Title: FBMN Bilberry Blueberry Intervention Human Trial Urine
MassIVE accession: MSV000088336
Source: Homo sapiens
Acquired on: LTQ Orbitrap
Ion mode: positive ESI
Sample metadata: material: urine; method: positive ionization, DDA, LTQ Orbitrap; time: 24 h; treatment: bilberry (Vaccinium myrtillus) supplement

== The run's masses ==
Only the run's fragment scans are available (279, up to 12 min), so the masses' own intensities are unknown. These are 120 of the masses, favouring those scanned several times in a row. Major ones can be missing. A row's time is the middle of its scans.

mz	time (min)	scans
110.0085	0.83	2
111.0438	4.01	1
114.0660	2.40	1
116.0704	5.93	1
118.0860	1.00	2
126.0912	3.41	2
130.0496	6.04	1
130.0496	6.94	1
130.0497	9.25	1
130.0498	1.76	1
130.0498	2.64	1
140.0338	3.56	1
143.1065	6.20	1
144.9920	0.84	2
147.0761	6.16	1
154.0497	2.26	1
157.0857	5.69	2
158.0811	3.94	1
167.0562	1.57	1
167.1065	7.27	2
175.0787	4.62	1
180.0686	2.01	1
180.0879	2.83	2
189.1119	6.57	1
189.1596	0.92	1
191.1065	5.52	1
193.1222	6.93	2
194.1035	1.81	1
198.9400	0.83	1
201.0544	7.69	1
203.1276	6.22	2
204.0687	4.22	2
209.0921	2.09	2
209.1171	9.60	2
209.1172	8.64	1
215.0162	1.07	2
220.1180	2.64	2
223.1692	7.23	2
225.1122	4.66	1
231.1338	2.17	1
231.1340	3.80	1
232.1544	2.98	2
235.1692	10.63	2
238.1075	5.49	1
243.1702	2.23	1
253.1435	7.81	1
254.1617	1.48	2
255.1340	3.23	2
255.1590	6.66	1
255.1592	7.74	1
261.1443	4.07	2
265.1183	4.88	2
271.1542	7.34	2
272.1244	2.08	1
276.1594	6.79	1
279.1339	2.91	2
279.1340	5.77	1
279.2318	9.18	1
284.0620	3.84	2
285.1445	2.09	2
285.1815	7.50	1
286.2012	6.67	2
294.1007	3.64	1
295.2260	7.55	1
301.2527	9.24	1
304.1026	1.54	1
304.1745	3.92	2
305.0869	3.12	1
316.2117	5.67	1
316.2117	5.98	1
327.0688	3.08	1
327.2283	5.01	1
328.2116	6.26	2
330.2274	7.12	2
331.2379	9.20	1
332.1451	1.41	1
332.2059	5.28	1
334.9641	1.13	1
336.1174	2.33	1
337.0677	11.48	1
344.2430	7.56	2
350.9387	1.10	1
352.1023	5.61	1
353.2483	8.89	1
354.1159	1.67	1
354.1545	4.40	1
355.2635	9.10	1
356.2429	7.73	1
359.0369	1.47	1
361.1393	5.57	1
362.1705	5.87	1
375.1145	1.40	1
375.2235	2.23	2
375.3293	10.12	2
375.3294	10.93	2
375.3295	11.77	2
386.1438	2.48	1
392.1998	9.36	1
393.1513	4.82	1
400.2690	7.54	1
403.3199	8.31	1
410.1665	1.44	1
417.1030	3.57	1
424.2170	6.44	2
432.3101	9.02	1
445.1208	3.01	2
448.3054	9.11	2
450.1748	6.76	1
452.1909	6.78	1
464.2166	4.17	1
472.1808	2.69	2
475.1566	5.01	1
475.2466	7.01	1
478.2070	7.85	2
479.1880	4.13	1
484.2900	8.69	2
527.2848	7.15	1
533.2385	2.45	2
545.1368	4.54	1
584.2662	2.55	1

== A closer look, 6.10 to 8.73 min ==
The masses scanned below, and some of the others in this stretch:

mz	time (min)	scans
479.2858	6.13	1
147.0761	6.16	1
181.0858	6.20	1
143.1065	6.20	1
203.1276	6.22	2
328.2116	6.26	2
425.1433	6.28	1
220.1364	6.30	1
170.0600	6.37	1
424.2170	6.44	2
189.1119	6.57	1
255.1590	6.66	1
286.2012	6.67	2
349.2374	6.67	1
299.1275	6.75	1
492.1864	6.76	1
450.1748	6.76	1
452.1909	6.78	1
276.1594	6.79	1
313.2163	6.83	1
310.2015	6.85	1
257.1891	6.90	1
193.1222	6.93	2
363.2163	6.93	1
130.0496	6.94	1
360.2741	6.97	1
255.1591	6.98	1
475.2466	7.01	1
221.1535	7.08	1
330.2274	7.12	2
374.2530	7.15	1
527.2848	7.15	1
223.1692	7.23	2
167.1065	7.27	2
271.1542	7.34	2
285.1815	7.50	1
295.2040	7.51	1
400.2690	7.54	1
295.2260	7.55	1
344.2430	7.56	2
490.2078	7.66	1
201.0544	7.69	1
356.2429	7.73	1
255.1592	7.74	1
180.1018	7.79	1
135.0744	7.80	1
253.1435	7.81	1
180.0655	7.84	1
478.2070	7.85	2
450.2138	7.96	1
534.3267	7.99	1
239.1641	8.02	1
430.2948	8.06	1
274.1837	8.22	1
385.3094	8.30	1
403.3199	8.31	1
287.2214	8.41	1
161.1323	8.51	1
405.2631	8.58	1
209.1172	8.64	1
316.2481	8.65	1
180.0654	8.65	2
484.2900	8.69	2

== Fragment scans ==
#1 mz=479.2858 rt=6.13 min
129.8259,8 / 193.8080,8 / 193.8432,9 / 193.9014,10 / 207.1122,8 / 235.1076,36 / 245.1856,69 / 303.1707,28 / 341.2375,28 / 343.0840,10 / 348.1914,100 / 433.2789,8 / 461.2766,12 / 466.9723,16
Composition C24H39N4O6+; not identified further. Confidence 0.97.
Peak formulas, by exact mass:
- 207.1122 C11H15N2O2+
- 235.1076 C12H15N2O3+
- 245.1856 C12H25N2O3+
- 303.1707 C17H23N2O3+
- 341.2375 C13H33N4O6+
- 348.1914 C18H26N3O4+
- 433.2789 C23H37N4O4+

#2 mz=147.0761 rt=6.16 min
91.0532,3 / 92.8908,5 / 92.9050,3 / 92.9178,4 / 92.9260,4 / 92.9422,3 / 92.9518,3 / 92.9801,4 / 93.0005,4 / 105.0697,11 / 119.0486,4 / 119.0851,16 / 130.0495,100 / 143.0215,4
Composition C5H11N2O3+; not identified further. Confidence 0.98.
Peak formulas, by exact mass:
- 130.0495 C5H8NO3+

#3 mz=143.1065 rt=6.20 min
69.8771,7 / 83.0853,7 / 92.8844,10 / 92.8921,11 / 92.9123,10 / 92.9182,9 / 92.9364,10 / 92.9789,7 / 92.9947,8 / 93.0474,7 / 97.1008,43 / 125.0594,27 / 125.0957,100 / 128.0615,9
Composition C8H15O2+; not identified further. Confidence 1.00.
Candidates for C8H14O2 [M+H]+, with the chance of each:
- 0.31 CCCC1CCCC(=O)O1
- 0.07 gamma-Octanolactone, CCCCC1CCC(=O)O1
- 0.04 2,4-dimethyl-5-oxohexanal, CC(=O)C(C)CC(C)C=O
- 0.58 not listed
Peak formulas, by exact mass:
- 83.0853 C6H11+
- 97.1008 C7H13+
- 125.0957 C8H13O+

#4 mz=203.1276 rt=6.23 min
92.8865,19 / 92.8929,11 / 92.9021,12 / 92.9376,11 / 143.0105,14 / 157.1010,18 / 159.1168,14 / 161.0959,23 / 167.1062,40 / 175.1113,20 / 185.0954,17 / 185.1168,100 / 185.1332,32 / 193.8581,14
Composition C10H19O4+; not identified further. Much of the strong signal is not assigned to this ion.

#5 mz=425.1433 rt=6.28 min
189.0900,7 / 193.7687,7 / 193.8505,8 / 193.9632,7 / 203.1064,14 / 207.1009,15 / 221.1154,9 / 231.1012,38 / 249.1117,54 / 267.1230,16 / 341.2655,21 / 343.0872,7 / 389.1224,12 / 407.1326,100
Composition C20H25O10+; not identified further. Confidence 1.00.
Peak formulas, by exact mass:
- 189.0900 C12H13O2+
- 203.1064 C13H15O2+
- 207.1009 C12H15O3+
- 231.1012 C14H15O3+
- 249.1117 C14H17O4+
- 267.1230 C14H19O5+
- 389.1224 C20H21O8+
- 407.1326 C20H23O9+

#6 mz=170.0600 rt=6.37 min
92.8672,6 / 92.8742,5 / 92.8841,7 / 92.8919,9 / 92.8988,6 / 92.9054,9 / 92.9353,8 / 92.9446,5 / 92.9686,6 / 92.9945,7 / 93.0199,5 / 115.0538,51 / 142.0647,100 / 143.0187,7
Composition C11H8NO+; not identified further. Confidence 0.93.
Candidates for C11H9NO2 [M+H-H2O]+, with the chance of each:
- 0.24 Indoleacrylic acid, O=C(O)C=Cc1c[nH]c2ccccc12
- 0.76 not listed
Peak formulas, by exact mass:
- 115.0538 C9H7+
- 142.0647 C10H8N+

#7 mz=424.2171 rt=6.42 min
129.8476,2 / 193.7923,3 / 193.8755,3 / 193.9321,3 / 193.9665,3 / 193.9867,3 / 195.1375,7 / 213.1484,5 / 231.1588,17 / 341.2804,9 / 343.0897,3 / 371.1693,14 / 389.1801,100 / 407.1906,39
C18H34NO10+; most likely C18H30O10 as [M+NH4]+. No structure assigned. Confidence 0.92.
Peak formulas, by exact mass:
- 195.1375 C12H19O2+
- 213.1484 C12H21O3+
- 231.1588 C12H23O4+
- 371.1693 C18H27O8+
- 389.1801 C18H29O9+
- 407.1906 C18H31O10+

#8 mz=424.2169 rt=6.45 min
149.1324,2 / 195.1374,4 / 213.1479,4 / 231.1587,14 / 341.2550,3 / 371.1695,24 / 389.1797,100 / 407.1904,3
C18H34NO10+; most likely C18H30O10 as [M+NH4]+. No structure assigned. Confidence 0.96.
Peak formulas, by exact mass:
- 195.1374 C12H19O2+
- 231.1587 C12H23O4+
- 371.1695 C18H27O8+
- 389.1797 C18H29O9+

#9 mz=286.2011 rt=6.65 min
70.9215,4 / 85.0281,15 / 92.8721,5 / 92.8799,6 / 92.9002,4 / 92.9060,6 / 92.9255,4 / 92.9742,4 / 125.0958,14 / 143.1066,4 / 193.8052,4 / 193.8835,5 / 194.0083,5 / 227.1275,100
Composition C15H28NO4+; not identified further. Confidence 0.99.
Peak formulas, by exact mass:
- 85.0281 C4H5O2+
- 125.0958 C8H13O+
- 143.1066 C8H15O2+
- 227.1275 C12H19O4+

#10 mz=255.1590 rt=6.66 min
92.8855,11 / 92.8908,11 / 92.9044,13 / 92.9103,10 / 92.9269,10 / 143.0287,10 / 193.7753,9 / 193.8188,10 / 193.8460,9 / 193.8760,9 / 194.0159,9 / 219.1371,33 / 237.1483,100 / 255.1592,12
Composition C14H23O4+; not identified further. Confidence 0.92.
Peak formulas, by exact mass:
- 219.1371 C14H19O2+
- 237.1483 C14H21O3+
- 255.1592 C14H23O4+ precursor

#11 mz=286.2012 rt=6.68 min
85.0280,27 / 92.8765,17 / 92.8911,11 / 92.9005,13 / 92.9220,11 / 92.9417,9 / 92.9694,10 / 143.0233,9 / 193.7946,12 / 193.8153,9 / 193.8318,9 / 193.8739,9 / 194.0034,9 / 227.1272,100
Composition C15H28NO4+; not identified further. Confidence 0.98. Likely class: Fatty Acyls.
Peak formulas, by exact mass:
- 85.0280 C4H5O2+
- 227.1272 C12H19O4+

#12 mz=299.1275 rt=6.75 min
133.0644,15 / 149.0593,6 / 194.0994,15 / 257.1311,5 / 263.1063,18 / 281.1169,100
Composition C18H19O4+; not identified further. Confidence 1.00.
Peak formulas, by exact mass:
- 133.0644 C9H9O+
- 149.0593 C9H9O2+
- 263.1063 C18H15O2+
- 281.1169 C18H17O3+

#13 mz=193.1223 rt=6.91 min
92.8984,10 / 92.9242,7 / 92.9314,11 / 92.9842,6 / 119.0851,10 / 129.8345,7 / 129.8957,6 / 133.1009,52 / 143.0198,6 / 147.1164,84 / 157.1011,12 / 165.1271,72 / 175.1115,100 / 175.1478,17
Composition C12H17O2+; not identified further. Confidence 1.00.
Peak formulas, by exact mass:
- 119.0851 C9H11+
- 133.1009 C10H13+
- 147.1164 C11H15+
- 157.1011 C12H13+
- 165.1271 C11H17O+
- 175.1115 C12H15O+

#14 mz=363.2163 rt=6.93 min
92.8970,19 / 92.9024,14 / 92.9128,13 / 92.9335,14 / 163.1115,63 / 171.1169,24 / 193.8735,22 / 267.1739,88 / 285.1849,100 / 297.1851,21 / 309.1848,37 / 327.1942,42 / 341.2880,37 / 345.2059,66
C21H31O5+; most likely C21H30O5 as [M+H]+. No structure assigned. Confidence 0.91. Likely class: Steroids and steroid derivatives.
Candidates for C21H30O5 [M+H]+, with the chance of each:
- 0.18 CC12CCC(=O)C=C1CCC1C2C(=O)CC2(C)C1CCC2(O)C(O)CO
- 0.08 CC12CCC(=O)C=C1CCC1C2C(O)CC23COC(O)(CO)C2CCC13
- 0.06 CC12CCC(=O)C=C1CCC1C2C(O)CC2(C)C1CCC21OC1(O)CO
- 0.05 CC12CCC(=O)C=C1CCC1C2C(=O)CC2(C)C(C(O)CO)CCC12O
- 0.63 not listed
Peak formulas, by exact mass:
- 163.1115 C11H15O+
- 171.1169 C13H15+
- 267.1739 C19H23O+
- 285.1849 C19H25O2+
- 297.1851 C20H25O2+
- 309.1848 C21H25O2+
- 327.1942 C21H27O3+
- 345.2059 C21H29O4+

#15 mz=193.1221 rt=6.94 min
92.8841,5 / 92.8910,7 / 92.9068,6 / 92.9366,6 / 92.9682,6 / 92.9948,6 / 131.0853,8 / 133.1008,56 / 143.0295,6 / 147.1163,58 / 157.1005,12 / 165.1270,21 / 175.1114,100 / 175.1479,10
Composition C12H17O2+; not identified further. Confidence 1.00.
Peak formulas, by exact mass:
- 131.0853 C10H11+
- 133.1008 C10H13+
- 147.1163 C11H15+
- 157.1005 C12H13+
- 165.1270 C11H17O+
- 175.1114 C12H15O+

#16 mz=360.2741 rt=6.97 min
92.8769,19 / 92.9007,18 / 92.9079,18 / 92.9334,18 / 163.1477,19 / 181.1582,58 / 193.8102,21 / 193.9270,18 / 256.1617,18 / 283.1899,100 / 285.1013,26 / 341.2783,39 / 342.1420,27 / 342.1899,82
C19H38NO5+; most likely C19H37NO5 as [M+H]+. No structure assigned. Much of the strong signal is not assigned to this ion.

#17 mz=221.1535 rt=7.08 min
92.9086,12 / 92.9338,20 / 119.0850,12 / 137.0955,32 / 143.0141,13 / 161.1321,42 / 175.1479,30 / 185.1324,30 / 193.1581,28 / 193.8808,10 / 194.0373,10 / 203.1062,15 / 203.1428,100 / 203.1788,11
Composition C14H21O2+; not identified further. Confidence 1.00.
Peak formulas, by exact mass:
- 119.0850 C9H11+
- 137.0955 C9H13O+
- 161.1321 C12H17+
- 175.1479 C13H19+
- 185.1324 C14H17+
- 193.1581 C13H21O+
- 203.1428 C14H19O+

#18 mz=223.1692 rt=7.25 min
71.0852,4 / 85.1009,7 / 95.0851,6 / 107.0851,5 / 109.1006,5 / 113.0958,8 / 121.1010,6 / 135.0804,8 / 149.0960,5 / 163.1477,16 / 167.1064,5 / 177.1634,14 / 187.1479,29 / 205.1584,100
C14H23O2+; most likely C14H22O2 as [M+H]+. No structure assigned. Confidence 0.85.
Peak formulas, by exact mass:
- 71.0852 C5H11+
- 85.1009 C6H13+
- 95.0851 C7H11+
- 107.0851 C8H11+
- 109.1006 C8H13+
- 113.0958 C7H13O+
- 121.1010 C9H13+
- 135.0804 C9H11O+
- 149.0960 C10H13O+
- 163.1477 C12H19+
- 167.1064 C10H15O2+
- 177.1634 C13H21+
- 187.1479 C14H19+
- 205.1584 C14H21O+

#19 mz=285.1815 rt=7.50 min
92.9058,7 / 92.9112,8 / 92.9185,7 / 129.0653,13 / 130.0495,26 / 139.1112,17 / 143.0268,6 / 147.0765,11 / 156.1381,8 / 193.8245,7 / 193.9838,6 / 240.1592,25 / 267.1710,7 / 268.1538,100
Ion formula probably C14H25N2O4+. A better scan would help confirm this. Confidence 0.78.
Peak formulas, by exact mass:
- 129.0653 C5H9N2O2+
- 130.0495 C5H8NO3+
- 139.1112 C9H15O+
- 147.0765 C5H11N2O3+
- 156.1381 C9H18NO+
- 240.1592 C13H22NO3+
- 268.1538 C14H22NO4+

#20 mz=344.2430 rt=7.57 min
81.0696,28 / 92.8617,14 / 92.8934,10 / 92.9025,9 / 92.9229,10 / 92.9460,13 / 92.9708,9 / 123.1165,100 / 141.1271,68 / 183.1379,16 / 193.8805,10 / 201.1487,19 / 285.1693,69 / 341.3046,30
Composition C18H34NO5+; not identified further. Confidence 0.97.
Peak formulas, by exact mass:
- 81.0696 C6H9+
- 123.1165 C9H15+
- 141.1271 C9H17O+
- 183.1379 C11H19O2+
- 201.1487 C11H21O3+
- 285.1693 C15H25O5+

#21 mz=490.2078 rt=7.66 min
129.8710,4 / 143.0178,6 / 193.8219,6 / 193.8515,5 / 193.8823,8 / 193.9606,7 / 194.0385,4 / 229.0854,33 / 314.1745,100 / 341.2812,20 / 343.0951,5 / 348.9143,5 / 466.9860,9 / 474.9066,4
Ion formula probably C25H32NO9+. A better scan would help confirm this. Confidence 0.78.
Peak formulas, by exact mass:
- 229.0854 C14H13O3+
- 314.1745 C19H24NO3+
- 343.0951 C22H15O4+

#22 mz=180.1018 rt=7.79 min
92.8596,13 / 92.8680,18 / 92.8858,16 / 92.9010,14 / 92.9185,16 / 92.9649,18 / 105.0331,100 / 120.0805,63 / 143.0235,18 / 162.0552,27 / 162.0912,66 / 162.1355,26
C10H14NO2+; most likely C10H13NO2 as [M+H]+. No structure assigned. Confidence 0.94.
Candidates for C10H13NO2 [M+H]+, with the chance of each:
- 0.14 N-(1-hydroxypropan-2-yl)benzamide, CC(CO)NC(=O)c1ccccc1
- 0.04 1-(5-acetyl-2-methyl-1,2-dihydropyridin-3-yl)ethanone, CC(=O)C1=CNC(C)C(C(C)=O)=C1
- 0.82 not listed
Peak formulas, by exact mass:
- 105.0331 C7H5O+
- 120.0805 C8H10N+
- 162.0912 C10H12NO+

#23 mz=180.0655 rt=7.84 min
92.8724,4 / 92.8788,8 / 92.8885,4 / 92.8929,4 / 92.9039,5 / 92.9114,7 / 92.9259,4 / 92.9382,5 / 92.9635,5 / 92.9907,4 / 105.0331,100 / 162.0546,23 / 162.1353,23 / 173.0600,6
[M+H]+ of C9H9NO3; a weak lead is Hippuric acid, O=C(O)CNC(=O)c1ccccc1 or something close to it. Confidence 0.66. Likely class: Benzene and substituted derivatives.
Candidates for C9H9NO3 [M+H]+, with the chance of each:
- 0.30 Hippuric acid, O=C(O)CNC(=O)c1ccccc1
- 0.70 not listed
Peak formulas, by exact mass:
- 105.0331 C7H5O+
- 162.0546 C9H8NO2+

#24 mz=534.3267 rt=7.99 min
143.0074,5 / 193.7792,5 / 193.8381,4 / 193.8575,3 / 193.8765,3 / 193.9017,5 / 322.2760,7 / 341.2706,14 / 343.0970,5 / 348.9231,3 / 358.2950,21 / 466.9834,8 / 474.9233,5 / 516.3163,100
Ion formula probably C26H48NO10+. Confidence 0.67.
Peak formulas, by exact mass:
- 341.2706 C23H35NO+•
- 358.2950 C20H40NO4+
- 516.3163 C26H46NO9+

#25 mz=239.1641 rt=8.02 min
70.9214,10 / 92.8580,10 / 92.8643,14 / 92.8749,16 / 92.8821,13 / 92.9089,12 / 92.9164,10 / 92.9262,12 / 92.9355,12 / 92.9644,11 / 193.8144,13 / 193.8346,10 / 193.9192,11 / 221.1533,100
Composition C14H23O3+; not identified further. Much of the strong signal is not assigned to this ion.

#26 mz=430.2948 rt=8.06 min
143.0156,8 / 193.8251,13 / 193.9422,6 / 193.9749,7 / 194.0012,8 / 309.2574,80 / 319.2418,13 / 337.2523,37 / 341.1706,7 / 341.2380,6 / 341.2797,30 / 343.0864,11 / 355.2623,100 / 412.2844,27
Ion formula probably C26H40NO4+. A better scan would help confirm this. Confidence 0.86.
Peak formulas, by exact mass:
- 309.2574 C23H33+
- 319.2418 C24H31+
- 337.2523 C24H33O+
- 355.2623 C24H35O2+
- 412.2844 C26H38NO3+

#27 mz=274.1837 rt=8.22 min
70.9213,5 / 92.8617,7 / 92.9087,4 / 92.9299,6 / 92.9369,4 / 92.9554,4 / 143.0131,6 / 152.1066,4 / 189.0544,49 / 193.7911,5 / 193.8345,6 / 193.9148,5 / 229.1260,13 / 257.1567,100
Ion formula probably C14H28NO2S+. A better scan would help confirm this. Confidence 0.68.
Peak formulas, by exact mass:
- 152.1066 C9H14NO+
- 229.1260 C12H21O2S+
- 257.1567 C14H25O2S+

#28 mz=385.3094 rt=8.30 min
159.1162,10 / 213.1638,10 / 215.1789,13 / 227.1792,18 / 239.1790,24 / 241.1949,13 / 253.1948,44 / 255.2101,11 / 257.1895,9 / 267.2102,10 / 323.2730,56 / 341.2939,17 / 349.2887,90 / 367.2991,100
Ion formula probably C26H41O2+. Confidence 0.84.
Peak formulas, by exact mass:
- 159.1162 C12H15+
- 213.1638 C16H21+
- 215.1789 C16H23+
- 227.1792 C17H23+
- 239.1790 C18H23+
- 241.1949 C18H25+
- 253.1948 C19H25+
- 255.2101 C19H27+
- 257.1895 C18H25O+
- 267.2102 C20H27+
- 323.2730 C24H35+
- 349.2887 C26H37+
- 367.2991 C26H39O+

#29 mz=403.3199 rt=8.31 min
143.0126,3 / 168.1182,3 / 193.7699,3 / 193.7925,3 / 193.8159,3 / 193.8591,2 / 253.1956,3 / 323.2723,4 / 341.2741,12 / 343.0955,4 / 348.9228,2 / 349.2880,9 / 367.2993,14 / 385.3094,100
C26H43O3+; most likely C26H42O3 as [M+H]+. No structure assigned. Confidence 0.93.
Candidates for C26H42O3 [M+H]+, with the chance of each:
- 0.13 CC(=O)C12CCCCC1CC1C3CC(C)C4(O)CC(O)CCC4(C)C3CCC12C
- 0.09 CC(CCCC(C)(C)O)C1CCC2C(=CC=C3CC(O)CCC3=O)CCCC21C
- 0.78 not listed
Peak formulas, by exact mass:
- 349.2880 C26H37+
- 367.2993 C26H39O+
- 385.3094 C26H41O2+

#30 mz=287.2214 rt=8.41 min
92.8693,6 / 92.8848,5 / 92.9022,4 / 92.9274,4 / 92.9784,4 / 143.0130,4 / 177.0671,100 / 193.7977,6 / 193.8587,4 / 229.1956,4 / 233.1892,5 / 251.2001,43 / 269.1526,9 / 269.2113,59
C16H31O4+; most likely C16H30O4 as [M+H]+. No structure assigned. Confidence 0.81.
Peak formulas, by exact mass:
- 233.1892 C16H25O+
- 251.2001 C16H27O2+
- 269.2113 C16H29O3+

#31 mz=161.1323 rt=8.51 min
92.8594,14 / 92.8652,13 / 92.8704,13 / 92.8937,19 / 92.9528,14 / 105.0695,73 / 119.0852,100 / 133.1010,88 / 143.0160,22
Composition C12H17+; not identified further. Confidence 1.00.
Candidates for C12H18O [M+H-H2O]+, with the chance of each:
- 0.26 1-ethenyl-2-methyl-5-prop-1-en-2-ylcyclohex-2-en-1-ol, C=CC1(O)CC(C(=C)C)CC=C1C
- 0.18 CC1(C)C2CC=C(C3(O)CC3)C1C2
- 0.07 3-(6,6-dimethyl-2-bicyclo[3.1.1]hept-2-enyl)prop-2-en-1-ol, CC1(C)C2CC=C(C=CCO)C1C2
- 0.07 2-ethenyl-6-ethylidenebicyclo[2.2.2]octan-2-ol, C=CC1(O)CC2CCC1C(=CC)C2
- 0.42 not listed
Peak formulas, by exact mass:
- 105.0695 C8H9+
- 119.0852 C9H11+
- 133.1010 C10H13+

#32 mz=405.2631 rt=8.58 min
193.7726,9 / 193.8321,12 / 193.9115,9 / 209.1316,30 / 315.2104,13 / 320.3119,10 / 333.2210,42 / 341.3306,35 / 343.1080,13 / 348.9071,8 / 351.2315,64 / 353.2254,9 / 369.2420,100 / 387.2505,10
C24H37O5+; most likely C24H36O5 as [M+H]+. No structure assigned. Confidence 0.79.
Candidates for C24H36O5 [M+H]+, with the chance of each:
- 0.09 3alpha,12alpha-Dihydroxy-6-oxo-5beta-chol-7-en-24-oic Acid, CC(CCC(=O)O)C1CCC2C3=CC(=O)C4CC(O)CCC4(C)C3CC(O)C21C
- 0.06 CC(CCC(=O)O)C1CC(=O)C2=C3CCC4CC(O)CCC4(C)C3CC(O)C21C
- 0.06 6,7-diketolithocholic acid, CC(CCC(=O)O)C1CCC2C3C(=O)C(=O)C4CC(O)CCC4(C)C3CCC12C
- 0.05 7alpha,12alpha-dihydroxy-3-oxochol-4-en-24-oate, CC(CCC(=O)O)C1CCC2C3C(O)CC4=CC(=O)CCC4(C)C3CC(O)C12C
- 0.74 not listed
Peak formulas, by exact mass:
- 209.1316 C16H17+
- 315.2104 C24H27+
- 333.2210 C24H29O+
- 351.2315 C24H31O2+
- 369.2420 C24H33O3+

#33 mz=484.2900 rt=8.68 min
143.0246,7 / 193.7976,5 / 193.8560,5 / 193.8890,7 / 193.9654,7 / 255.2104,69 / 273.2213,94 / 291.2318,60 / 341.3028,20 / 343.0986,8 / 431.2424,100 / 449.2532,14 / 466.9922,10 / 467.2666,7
[M+NH4]+ of C25H38O8; a weak lead is Androsterone glucuronide, CC12CCC3C(CCC4CC(OC5OC(C(=O)O)C(O)C(O)C5O)CCC43C)C1CCC2=O or something close to it. Confidence 0.54. Likely class: Steroids and steroid derivatives.
Peak formulas, by exact mass:
- 255.2104 C19H27+
- 273.2213 C19H29O+
- 291.2318 C19H31O2+
- 431.2424 C25H35O6+
- 449.2532 C25H37O7+

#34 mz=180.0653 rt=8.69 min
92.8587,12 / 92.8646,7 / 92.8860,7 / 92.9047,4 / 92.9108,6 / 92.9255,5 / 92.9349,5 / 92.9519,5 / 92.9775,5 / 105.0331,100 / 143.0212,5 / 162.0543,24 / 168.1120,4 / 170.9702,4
[M+H]+ of C9H9NO3; a weak lead is Hippuric acid, O=C(O)CNC(=O)c1ccccc1 or something close to it. Confidence 0.67. Likely class: Benzene and substituted derivatives.
Candidates for C9H9NO3 [M+H]+, with the chance of each:
- 0.31 Hippuric acid, O=C(O)CNC(=O)c1ccccc1
- 0.69 not listed
Peak formulas, by exact mass:
- 105.0331 C7H5O+
- 162.0543 C9H8NO2+

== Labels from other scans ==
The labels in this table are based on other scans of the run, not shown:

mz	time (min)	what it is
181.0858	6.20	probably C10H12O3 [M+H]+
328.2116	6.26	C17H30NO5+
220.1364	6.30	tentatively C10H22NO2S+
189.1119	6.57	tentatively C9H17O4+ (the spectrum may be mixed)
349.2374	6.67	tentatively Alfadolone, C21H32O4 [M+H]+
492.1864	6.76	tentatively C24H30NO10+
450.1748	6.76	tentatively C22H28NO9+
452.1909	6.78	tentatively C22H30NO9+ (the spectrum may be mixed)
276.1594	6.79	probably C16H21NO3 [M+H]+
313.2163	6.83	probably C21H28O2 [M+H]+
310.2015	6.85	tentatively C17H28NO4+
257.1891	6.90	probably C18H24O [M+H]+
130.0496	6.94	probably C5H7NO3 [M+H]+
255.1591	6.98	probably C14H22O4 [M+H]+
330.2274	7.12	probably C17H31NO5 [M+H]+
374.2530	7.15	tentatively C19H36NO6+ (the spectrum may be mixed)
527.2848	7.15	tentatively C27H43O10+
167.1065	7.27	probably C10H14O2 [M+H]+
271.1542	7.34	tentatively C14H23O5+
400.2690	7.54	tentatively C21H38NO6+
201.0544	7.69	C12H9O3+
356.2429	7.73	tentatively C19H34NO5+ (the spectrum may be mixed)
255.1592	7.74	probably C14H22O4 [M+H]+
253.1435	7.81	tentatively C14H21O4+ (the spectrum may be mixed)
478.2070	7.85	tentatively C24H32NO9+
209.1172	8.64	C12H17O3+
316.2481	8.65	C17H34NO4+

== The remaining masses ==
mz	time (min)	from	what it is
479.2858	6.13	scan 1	C24H39N4O6+
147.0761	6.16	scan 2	C5H11N2O3+
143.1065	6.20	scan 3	C8H15O2+
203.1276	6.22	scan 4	probably C10H19O4+ (the spectrum may be mixed)
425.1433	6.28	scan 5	C20H25O10+
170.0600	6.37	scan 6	C11H8NO+
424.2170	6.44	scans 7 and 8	probably C18H30O10 [M+NH4]+
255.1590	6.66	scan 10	C14H23O4+
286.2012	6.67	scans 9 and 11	C15H28NO4+
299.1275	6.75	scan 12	C18H19O4+
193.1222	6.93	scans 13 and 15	C12H17O2+
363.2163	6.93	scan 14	probably C21H30O5 [M+H]+
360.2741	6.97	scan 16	probably C19H37NO5 [M+H]+ (the spectrum may be mixed)
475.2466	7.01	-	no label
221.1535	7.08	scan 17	C14H21O2+
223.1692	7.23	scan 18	probably C14H22O2 [M+H]+
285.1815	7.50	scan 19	tentatively C14H25N2O4+
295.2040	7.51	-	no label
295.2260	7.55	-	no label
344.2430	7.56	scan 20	C18H34NO5+
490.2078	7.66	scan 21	tentatively C25H32NO9+
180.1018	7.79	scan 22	probably C10H13NO2 [M+H]+
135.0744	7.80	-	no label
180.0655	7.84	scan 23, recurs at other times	tentatively Hippuric acid or an isomer, C9H9NO3 [M+H]+ (perhaps background, or a peak's tail)
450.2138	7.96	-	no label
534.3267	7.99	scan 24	tentatively C26H48NO10+
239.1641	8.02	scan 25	probably C14H23O3+ (the spectrum may be mixed)
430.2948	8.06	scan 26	tentatively C26H40NO4+
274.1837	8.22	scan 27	tentatively C14H28NO2S+
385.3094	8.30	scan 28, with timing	probably [M+H-H2O]+ of the molecule that gives 403.3199 (C26H42O3)
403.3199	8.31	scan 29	probably C26H42O3 [M+H]+
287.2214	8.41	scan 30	probably C16H30O4 [M+H]+
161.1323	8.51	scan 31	C12H17+
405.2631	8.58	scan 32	probably C24H36O5 [M+H]+
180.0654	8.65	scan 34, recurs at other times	tentatively Hippuric acid or an isomer, C9H9NO3 [M+H]+ (perhaps background, or a peak's tail)
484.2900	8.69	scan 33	tentatively Androsterone glucuronide or an isomer, C25H38O8 [M+NH4]+

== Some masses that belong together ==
- At 8.31 min, 2 masses probably come from one molecule, C26H42O3: 403.3199 [M+H]+ and 385.3094 [M+H-H2O]+.